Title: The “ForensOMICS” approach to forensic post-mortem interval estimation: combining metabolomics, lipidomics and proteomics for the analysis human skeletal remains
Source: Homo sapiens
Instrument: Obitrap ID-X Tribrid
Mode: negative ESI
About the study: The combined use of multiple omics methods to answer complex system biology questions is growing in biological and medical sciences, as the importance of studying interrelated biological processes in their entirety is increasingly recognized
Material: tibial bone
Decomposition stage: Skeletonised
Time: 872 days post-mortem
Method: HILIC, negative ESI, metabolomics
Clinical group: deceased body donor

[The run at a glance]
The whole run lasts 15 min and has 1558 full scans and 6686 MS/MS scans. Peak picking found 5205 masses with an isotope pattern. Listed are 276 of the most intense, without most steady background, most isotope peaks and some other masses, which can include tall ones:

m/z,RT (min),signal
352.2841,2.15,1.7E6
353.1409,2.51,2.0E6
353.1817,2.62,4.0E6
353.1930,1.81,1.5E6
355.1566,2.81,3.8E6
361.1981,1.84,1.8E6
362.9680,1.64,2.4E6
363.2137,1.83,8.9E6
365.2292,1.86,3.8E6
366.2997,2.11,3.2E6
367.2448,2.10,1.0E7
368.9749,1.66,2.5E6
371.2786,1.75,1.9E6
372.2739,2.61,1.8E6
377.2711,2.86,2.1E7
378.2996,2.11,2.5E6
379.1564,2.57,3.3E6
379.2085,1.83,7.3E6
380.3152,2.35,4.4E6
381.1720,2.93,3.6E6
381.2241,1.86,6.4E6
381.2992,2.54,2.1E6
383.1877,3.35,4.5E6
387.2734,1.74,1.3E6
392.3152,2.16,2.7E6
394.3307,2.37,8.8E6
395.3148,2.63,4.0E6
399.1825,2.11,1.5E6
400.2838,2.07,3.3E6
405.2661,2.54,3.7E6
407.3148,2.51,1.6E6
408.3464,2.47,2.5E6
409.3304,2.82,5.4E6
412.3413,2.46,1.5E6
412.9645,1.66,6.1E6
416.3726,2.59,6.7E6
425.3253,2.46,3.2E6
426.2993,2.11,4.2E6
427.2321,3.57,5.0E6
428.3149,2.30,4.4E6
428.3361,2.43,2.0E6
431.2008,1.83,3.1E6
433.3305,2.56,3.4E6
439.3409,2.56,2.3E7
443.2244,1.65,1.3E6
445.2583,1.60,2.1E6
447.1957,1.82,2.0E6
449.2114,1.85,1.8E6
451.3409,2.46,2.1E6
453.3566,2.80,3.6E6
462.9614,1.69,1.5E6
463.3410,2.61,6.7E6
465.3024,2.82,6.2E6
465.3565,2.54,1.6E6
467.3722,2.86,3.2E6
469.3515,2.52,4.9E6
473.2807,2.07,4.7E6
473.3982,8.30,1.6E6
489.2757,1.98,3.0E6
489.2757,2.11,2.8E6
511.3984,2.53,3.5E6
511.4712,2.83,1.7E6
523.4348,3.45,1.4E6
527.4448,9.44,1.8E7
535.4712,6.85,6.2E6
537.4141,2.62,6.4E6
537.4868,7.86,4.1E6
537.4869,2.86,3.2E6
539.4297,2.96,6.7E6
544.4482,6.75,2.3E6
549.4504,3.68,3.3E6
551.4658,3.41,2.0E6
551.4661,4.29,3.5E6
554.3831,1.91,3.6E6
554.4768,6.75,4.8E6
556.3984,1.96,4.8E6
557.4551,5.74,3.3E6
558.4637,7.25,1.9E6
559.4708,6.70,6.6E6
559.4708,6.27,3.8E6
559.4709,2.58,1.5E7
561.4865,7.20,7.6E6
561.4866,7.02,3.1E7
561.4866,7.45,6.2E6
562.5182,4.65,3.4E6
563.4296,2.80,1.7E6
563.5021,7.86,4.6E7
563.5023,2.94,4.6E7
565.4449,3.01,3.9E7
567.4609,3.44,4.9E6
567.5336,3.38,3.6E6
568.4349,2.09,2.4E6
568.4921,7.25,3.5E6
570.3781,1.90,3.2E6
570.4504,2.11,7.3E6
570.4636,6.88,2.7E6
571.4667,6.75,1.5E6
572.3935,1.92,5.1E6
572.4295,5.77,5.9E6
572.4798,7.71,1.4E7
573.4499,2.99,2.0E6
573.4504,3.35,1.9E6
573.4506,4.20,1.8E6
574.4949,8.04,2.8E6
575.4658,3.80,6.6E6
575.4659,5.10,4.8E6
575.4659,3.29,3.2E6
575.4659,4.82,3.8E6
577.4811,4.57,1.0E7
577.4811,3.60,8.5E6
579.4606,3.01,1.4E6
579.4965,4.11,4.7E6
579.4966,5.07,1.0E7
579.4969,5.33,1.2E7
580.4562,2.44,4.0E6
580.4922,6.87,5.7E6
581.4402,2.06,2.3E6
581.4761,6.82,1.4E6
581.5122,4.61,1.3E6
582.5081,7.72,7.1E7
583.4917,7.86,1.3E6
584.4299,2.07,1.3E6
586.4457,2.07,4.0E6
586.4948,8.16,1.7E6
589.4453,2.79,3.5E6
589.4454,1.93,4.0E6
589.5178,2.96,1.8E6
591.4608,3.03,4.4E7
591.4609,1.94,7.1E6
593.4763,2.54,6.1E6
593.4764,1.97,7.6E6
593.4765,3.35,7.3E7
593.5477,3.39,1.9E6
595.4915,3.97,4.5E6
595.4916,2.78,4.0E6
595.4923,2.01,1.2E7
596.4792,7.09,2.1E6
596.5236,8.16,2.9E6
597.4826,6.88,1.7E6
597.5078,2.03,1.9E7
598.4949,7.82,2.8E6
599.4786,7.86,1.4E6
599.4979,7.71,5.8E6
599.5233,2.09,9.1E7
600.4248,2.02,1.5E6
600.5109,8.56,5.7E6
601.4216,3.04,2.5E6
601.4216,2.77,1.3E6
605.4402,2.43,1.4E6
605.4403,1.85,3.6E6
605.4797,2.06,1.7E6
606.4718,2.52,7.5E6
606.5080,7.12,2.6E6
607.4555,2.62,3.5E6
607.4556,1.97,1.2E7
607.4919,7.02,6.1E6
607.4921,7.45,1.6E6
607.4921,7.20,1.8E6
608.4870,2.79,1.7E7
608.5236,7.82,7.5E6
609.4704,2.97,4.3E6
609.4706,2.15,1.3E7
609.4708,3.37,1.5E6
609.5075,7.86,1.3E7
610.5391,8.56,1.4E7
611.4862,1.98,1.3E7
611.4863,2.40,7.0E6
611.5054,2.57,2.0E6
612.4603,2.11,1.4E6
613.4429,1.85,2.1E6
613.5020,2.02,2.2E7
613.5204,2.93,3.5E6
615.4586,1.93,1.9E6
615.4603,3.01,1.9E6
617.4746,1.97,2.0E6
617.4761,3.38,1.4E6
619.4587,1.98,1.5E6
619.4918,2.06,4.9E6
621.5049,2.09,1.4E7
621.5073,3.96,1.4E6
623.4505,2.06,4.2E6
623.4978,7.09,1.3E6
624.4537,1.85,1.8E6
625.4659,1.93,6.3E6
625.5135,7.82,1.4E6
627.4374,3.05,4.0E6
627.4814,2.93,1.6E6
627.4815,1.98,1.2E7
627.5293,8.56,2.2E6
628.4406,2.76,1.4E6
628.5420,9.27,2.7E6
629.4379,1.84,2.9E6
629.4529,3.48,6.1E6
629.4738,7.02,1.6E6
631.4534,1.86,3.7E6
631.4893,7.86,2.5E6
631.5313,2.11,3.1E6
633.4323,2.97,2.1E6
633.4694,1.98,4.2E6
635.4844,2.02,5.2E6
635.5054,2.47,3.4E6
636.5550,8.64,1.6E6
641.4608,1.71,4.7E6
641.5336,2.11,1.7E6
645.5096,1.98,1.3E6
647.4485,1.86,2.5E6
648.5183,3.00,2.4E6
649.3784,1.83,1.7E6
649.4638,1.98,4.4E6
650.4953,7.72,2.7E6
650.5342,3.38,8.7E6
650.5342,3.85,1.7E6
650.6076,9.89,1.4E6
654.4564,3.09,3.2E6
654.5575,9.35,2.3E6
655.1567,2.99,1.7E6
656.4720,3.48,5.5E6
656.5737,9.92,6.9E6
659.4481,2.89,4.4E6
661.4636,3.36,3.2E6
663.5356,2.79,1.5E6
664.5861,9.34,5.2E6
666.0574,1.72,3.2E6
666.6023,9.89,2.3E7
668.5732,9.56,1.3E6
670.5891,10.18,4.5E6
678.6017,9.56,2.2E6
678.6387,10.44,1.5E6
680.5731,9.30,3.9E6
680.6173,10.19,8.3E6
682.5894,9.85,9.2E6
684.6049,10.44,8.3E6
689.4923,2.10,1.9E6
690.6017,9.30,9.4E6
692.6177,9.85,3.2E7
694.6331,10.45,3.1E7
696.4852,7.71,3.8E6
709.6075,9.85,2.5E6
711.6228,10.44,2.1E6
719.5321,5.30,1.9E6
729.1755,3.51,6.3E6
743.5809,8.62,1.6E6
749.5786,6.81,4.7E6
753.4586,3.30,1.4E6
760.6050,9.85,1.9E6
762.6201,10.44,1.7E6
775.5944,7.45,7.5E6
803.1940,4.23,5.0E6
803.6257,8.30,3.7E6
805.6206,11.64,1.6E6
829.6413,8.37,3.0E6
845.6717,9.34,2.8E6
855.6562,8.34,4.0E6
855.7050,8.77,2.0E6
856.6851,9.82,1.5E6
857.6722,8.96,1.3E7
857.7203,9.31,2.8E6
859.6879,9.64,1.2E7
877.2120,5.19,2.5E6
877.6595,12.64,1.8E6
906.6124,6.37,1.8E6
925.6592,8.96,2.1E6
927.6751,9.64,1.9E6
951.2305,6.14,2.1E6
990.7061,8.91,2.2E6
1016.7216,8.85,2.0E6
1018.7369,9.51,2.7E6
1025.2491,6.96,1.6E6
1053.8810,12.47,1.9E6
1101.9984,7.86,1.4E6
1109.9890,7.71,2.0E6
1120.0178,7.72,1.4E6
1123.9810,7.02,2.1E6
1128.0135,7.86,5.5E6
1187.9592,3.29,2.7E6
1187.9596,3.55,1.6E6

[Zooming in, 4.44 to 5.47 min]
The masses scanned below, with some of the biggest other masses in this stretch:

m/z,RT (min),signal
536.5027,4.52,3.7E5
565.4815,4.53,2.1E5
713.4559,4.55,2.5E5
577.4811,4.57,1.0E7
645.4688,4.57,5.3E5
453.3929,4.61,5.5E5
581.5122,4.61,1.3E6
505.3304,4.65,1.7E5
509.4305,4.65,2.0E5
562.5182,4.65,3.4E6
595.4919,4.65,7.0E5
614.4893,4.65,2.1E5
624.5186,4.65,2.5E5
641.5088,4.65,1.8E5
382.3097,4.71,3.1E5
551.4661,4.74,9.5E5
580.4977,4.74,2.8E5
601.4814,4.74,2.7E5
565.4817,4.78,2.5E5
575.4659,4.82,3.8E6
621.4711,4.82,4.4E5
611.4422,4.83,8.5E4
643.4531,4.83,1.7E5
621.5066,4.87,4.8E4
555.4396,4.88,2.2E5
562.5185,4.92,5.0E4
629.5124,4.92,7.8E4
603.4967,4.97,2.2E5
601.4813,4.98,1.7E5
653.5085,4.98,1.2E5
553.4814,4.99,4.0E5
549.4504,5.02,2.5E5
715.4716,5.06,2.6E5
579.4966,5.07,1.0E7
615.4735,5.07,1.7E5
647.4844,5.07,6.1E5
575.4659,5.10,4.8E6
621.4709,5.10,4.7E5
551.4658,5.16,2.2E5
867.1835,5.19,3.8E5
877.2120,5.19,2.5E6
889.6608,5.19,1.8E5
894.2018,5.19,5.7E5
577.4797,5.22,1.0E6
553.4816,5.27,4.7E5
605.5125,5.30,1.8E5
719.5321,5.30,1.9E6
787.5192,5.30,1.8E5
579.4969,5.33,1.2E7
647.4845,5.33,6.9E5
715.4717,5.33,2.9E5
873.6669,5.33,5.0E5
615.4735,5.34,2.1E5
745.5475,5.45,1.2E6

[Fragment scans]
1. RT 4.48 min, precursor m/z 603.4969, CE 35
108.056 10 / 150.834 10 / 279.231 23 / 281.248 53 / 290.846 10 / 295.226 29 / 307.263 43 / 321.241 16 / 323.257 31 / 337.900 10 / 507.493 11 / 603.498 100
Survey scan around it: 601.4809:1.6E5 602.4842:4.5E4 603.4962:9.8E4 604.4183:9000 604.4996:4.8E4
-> Tentative composition C38H67O5-. Estimated probability 0.78.
Annotated peaks: 603.498: C38H67O5- (precursor); 507.493: C37H63- (CH4O5 lost); 323.257: C20H35O3-; 321.241: C20H33O3-; 307.263: C20H35O2-; 295.226: C18H31O3-; 281.248: C18H33O2-; 279.231: C18H31O2-

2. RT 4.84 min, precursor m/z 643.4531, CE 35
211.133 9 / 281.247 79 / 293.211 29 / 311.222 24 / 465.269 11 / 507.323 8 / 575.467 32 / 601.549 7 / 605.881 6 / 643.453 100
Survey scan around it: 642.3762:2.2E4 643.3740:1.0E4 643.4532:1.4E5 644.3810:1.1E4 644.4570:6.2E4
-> Candidate ion formulas, none certain: C34H63N2O9- 0.19.

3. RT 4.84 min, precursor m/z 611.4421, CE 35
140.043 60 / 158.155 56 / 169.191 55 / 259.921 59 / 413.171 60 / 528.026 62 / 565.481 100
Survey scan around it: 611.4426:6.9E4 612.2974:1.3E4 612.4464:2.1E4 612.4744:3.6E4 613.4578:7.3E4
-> Tentative composition C36H64ClO5-. Another ion of the same compound would help confirm this. Some main peaks are unassigned, so the spectrum may be mixed.

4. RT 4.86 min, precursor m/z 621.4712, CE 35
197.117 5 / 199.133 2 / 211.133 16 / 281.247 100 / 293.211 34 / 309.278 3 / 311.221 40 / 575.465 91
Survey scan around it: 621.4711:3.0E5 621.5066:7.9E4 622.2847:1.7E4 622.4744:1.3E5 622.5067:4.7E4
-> Comes out with scan 3, and together they fit one molecule, C36H64O5, as [M+Cl]- there and [M+HCOO]- here. So this ion is probably C37H65O7-.
Annotated peaks: 575.465: C36H63O5- (CH2O2 lost); 311.221: C18H31O4-; 293.211: C18H29O3-; 281.247: C18H33O2-; 211.133: C12H19O3-; 197.117: C11H17O3-

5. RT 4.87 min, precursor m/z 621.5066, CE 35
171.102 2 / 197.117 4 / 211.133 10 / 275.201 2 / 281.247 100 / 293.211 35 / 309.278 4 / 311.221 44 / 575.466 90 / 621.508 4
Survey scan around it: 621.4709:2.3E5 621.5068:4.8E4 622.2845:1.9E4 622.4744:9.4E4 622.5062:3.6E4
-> Tentative composition C38H69O6-. Estimated probability 0.55. The spectrum may be mixed.
Annotated peaks: 621.508: C38H69O6- (precursor); 575.466: C36H63O5- (C2H6O lost); 311.221: C18H31O4-; 293.211: C18H29O3-; 281.247: C18H33O2-; 211.133: C12H19O3-; 197.117: C11H17O3-

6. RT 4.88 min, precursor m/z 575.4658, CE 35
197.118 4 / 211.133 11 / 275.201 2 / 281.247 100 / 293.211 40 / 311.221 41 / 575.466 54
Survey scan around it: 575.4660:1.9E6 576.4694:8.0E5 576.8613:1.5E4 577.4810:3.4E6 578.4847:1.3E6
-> Elutes with scan 3, and the two masses fit one molecule, C36H64O5, as [M+Cl]- there and [M-H]- here. So this ion is probably C36H63O5-.
Annotated peaks: 575.466: C36H63O5- (precursor); 311.221: C18H31O4-; 293.211: C18H29O3-; 281.247: C18H33O2-; 211.133: C12H19O3-; 197.118: C11H17O3-

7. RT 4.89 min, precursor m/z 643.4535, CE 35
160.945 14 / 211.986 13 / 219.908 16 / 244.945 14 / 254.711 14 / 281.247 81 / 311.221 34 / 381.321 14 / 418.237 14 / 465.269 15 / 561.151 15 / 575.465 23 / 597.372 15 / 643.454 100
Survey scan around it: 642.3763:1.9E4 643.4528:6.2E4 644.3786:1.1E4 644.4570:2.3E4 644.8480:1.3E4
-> Tentative composition C37H64NaO7-. Another ion of the same compound would help confirm this.

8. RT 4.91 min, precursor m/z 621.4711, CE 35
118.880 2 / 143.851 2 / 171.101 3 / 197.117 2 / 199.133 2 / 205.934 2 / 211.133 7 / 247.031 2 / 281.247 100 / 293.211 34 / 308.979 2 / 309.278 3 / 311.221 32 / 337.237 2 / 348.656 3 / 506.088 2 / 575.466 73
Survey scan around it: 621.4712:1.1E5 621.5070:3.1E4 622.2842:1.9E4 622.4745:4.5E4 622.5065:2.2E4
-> Appears at about the same time as scan 3, and together they fit one molecule, C36H64O5, as [M+Cl]- there and [M+HCOO]- here. So this ion is probably C37H65O7-.
Annotated peaks: 575.466: C36H63O5- (CH2O2 lost); 311.221: C18H31O4-; 293.211: C18H29O3-; 281.247: C18H33O2-; 211.133: C12H19O3-

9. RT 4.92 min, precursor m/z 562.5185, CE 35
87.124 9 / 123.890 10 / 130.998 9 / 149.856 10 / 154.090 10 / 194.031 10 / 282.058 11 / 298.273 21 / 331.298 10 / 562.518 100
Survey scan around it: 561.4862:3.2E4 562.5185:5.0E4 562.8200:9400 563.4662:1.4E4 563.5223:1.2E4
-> Tentative composition C36H68NO3-. This scan alone may not settle the call.

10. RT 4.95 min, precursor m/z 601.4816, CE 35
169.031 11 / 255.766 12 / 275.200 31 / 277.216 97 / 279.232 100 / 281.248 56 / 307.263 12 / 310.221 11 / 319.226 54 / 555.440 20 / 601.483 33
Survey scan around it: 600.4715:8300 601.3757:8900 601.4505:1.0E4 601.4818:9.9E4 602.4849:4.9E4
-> Ion formula C38H65O5-; adduct and structure open. This scan alone may not settle the call. Estimated probability 0.96.
Annotated peaks: 601.483: C38H65O5- (precursor); 555.440: C36H59O4- (C2H6O lost); 319.226: C20H31O3-; 307.263: C20H35O2-; 281.248: C18H33O2-; 279.232: C18H31O2-; 277.216: C18H29O2-; 275.200: C18H27O2-

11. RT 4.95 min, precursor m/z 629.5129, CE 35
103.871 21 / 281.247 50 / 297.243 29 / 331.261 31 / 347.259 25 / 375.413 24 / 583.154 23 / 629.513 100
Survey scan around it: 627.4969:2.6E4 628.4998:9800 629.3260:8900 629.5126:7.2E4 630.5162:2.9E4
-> Tentative composition C40H69O5-. Estimated probability 0.56.
Annotated peaks: 629.513: C40H69O5- (precursor); 347.259: C22H35O3-; 331.261: C22H35O2-; 297.243: C18H33O3-; 281.247: C18H33O2-

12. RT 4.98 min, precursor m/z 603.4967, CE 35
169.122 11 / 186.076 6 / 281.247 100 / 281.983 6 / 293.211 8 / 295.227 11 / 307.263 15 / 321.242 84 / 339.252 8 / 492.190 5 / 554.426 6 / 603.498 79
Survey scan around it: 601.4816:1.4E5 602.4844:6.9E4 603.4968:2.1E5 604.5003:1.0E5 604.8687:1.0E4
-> Ion formula C38H67O5-; adduct and structure open. Estimated probability 0.97.
Annotated peaks: 603.498: C38H67O5- (precursor); 339.252: C20H35O4-; 321.242: C20H33O3-; 307.263: C20H35O2-; 295.227: C18H31O3-; 293.211: C18H29O3-; 281.247: C18H33O2-; 169.122: C10H17O2-

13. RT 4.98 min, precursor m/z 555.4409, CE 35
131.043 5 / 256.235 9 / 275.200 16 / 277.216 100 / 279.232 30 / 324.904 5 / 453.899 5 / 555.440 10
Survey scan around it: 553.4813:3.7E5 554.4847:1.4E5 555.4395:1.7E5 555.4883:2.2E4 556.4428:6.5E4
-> Ion formula C36H59O4-; adduct and structure open. Estimated probability 1.00. Likely class: Fatty Acyls.
Annotated peaks: 555.440: C36H59O4- (precursor); 279.232: C18H31O2-; 277.216: C18H29O2-; 275.200: C18H27O2-

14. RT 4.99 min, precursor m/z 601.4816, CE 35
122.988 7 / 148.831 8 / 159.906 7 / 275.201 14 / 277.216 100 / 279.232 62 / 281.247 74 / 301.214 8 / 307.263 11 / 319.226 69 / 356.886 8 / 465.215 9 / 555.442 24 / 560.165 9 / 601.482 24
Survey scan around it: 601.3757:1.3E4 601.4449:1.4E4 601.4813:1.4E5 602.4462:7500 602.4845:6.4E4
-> Ion formula C38H65O5-; adduct and structure open. This scan alone may not settle the call. Estimated probability 0.95.
Annotated peaks: 601.482: C38H65O5- (precursor); 555.442: C36H59O4- (C2H6O lost); 319.226: C20H31O3-; 307.263: C20H35O2-; 301.214: C20H29O2-; 281.247: C18H33O2-; 279.232: C18H31O2-; 277.216: C18H29O2-; 275.201: C18H27O2-

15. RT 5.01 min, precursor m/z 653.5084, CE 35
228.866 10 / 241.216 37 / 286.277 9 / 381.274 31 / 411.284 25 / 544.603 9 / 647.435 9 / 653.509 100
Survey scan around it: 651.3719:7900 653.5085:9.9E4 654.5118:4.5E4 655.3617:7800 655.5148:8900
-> Likely formula C37H70N2O7 ([M-H]-, ion C37H69N2O7-). Estimated probability 0.92. Likely class: Carboxylic acids and derivatives.
Annotated peaks: 653.509: C37H69N2O7- (precursor); 411.284: C22H39N2O5-; 381.274: C21H37N2O4-; 286.277: C17H36NO2-; 241.216: C15H29O2-
Possible structures for C37H70N2O7 [M-H]- (probability): CC(C)CCCCCCCCCCCC(=O)OC(CCCCCCCCCCCC(C)C)CC(=O)NCC(=O)NC(CO)C(=O)O (0.26); NAGlySer 15:0/17:0, CCCCCCCCCCCCCCC(=O)OC(CCCCCCCC)CCCCCCCC(=O)NCC(=O)NC(CO)C(=O)O (0.12); not listed (0.62)

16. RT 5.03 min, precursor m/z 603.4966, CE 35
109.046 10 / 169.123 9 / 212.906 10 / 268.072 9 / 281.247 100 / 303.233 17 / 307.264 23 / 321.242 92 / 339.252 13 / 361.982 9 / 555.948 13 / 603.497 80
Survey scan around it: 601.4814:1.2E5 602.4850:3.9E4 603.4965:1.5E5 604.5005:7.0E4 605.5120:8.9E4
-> Ion formula C38H67O5-; adduct and structure open. Estimated probability 0.97.
Annotated peaks: 603.497: C38H67O5- (precursor); 339.252: C20H35O4-; 321.242: C20H33O3-; 307.264: C20H35O2-; 303.233: C20H31O2-; 281.247: C18H33O2-; 169.123: C10H17O2-

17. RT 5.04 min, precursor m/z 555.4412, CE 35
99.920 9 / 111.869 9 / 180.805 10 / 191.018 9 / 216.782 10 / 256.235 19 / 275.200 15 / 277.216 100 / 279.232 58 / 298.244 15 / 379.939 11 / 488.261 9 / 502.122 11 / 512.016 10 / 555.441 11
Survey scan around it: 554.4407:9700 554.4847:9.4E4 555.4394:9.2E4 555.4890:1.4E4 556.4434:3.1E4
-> Tentative composition C36H59O4-. This scan alone may not settle the call. Estimated probability 0.81.
Annotated peaks: 555.441: C36H59O4- (precursor); 279.232: C18H31O2-; 277.216: C18H29O2-; 275.200: C18H27O2-

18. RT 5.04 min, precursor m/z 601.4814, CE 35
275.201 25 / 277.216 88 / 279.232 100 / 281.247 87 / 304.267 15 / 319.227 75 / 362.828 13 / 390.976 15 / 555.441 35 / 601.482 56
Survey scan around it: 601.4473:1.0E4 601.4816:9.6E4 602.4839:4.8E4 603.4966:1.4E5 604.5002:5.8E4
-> Tentative composition C36H66NaO5-. Another ion of the same compound would help confirm this. Estimated probability 0.73.
Annotated peaks: 601.482: C36H66NaO5- (precursor); 555.441: C34H60NaO4- (C2H6O lost)

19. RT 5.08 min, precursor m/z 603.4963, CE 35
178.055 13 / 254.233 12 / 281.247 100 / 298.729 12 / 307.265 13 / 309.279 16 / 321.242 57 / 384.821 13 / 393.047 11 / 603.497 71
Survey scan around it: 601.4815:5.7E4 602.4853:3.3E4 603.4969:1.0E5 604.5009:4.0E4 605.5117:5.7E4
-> Ion formula C38H67O5-; adduct and structure open. Estimated probability 0.97.
Annotated peaks: 603.497: C38H67O5- (precursor); 321.242: C20H33O3-; 309.279: C20H37O2-; 307.265: C20H35O2-; 281.247: C18H33O2-

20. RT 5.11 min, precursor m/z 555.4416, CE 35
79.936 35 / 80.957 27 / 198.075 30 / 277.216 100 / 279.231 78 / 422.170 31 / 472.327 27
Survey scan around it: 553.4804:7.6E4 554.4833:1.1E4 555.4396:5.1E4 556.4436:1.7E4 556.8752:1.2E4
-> Tentative composition C36H59O4-. Estimated probability 0.79.
Annotated peaks: 279.231: C18H31O2-; 277.216: C18H29O2-

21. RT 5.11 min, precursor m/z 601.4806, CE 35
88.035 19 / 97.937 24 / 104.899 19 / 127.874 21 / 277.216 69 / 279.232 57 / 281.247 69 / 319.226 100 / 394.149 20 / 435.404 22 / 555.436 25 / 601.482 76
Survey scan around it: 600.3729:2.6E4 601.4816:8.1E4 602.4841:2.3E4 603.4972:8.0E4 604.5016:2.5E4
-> Ion formula C38H65O5-; adduct and structure open. This scan alone may not settle the call. Estimated probability 0.96.
Annotated peaks: 601.482: C38H65O5- (precursor); 555.436: C36H59O4- (C2H6O lost); 319.226: C20H31O3-; 281.247: C18H33O2-; 279.232: C18H31O2-; 277.216: C18H29O2-

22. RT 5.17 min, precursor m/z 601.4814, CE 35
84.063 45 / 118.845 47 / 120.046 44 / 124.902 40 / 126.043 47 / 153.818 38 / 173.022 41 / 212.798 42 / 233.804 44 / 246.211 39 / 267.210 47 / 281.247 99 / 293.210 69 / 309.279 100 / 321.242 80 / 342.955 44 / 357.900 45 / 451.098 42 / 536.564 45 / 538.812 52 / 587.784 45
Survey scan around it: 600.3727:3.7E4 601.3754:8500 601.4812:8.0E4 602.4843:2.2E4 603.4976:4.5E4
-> Ion formula C38H65O5-; adduct and structure open. This scan alone may not settle the call. Some main peaks are unassigned, so the spectrum may be mixed.

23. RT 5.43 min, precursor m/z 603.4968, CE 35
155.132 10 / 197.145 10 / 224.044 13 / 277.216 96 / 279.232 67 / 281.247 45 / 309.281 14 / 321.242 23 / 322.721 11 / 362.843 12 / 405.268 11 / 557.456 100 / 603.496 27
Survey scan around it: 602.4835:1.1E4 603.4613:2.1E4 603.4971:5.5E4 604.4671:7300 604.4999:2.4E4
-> Precursor loses C2H6O to 557.456. Candidate ion formulas, none certain: C33H67N2O7- 0.09.

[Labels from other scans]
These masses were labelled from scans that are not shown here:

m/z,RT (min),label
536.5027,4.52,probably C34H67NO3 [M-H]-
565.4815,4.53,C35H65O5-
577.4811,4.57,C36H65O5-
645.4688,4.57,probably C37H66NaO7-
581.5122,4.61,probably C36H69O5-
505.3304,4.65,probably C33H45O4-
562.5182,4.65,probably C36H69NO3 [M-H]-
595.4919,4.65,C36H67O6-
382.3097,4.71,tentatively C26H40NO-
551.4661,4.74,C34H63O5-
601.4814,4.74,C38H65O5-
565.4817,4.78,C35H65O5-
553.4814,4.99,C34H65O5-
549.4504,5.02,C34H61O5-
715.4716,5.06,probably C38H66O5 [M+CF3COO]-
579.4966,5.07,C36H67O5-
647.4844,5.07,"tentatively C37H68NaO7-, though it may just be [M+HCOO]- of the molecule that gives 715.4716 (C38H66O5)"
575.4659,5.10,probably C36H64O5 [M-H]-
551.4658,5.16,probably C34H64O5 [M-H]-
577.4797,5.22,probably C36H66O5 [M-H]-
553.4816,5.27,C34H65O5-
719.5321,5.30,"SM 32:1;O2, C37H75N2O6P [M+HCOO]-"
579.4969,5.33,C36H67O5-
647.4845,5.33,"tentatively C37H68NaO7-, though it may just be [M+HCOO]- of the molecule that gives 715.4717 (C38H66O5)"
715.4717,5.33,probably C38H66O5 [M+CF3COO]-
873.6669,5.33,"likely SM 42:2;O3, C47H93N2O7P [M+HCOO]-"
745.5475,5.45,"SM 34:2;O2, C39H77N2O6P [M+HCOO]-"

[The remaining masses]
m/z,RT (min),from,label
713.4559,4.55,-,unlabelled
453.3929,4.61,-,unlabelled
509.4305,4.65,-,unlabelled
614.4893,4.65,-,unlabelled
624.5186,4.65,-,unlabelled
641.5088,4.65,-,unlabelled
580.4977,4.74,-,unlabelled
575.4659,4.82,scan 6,"tentatively C36H63O5-, which with 621.4711 and 611.4422 fits [M-H]- of C36H64O5"
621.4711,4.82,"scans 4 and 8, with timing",probably [M+HCOO]- of the molecule that gives 575.4659 (tentatively C36H64O5)
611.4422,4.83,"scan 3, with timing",probably [M+Cl]- of the molecule that gives 575.4659 (tentatively C36H64O5)
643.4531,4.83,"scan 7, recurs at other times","tentatively C37H64NaO7- (perhaps background, or a peak's tail)"
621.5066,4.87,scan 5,tentatively C38H69O6- (the spectrum may be mixed)
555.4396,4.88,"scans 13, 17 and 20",C36H59O4-
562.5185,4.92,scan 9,tentatively C36H68NO3-
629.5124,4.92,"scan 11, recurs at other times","tentatively C40H69O5- (perhaps background, or a peak's tail)"
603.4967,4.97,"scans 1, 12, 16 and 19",tentatively C38H67O5-
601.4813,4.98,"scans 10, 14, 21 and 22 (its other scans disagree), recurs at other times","probably C38H65O5- (perhaps background, or a peak's tail)"
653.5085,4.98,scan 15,probably C37H70N2O7 [M-H]-
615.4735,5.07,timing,probably [M+Cl]- of the molecule that gives 579.4966 (C36H68O5)
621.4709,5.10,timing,probably [M+HCOO]- of the molecule that gives 575.4659 (C36H64O5)
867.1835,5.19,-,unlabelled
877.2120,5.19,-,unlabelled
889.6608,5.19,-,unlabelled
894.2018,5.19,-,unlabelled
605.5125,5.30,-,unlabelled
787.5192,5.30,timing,probably [M+HCOO+HCOONa]- of the molecule that gives 719.5321 (SM 32:1;O2)
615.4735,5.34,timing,probably [M+Cl]- of the molecule that gives 579.4969 (C36H68O5)

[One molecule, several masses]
- At 4.82 min, 3 masses probably come from one molecule, C36H64O5: 575.4659 [M-H]-, 621.4711 [M+HCOO]- and 611.4422 [M+Cl]-.
- At 5.07 min, 2 masses probably come from one molecule, C36H68O5: 579.4966 [M-H]- and 615.4735 [M+Cl]-.
- At 5.10 min, 2 masses probably come from one molecule, C36H64O5: 575.4659 [M-H]- and 621.4709 [M+HCOO]-.
- At 5.30 min, 2 masses probably come from one molecule, SM 32:1;O2 (C37H75N2O6P): 719.5321 [M+HCOO]- and 787.5192 [M+HCOO+HCOONa]-.
- At 5.33 min, 2 masses probably come from one molecule, C36H68O5: 579.4969 [M-H]- and 615.4735 [M+Cl]-.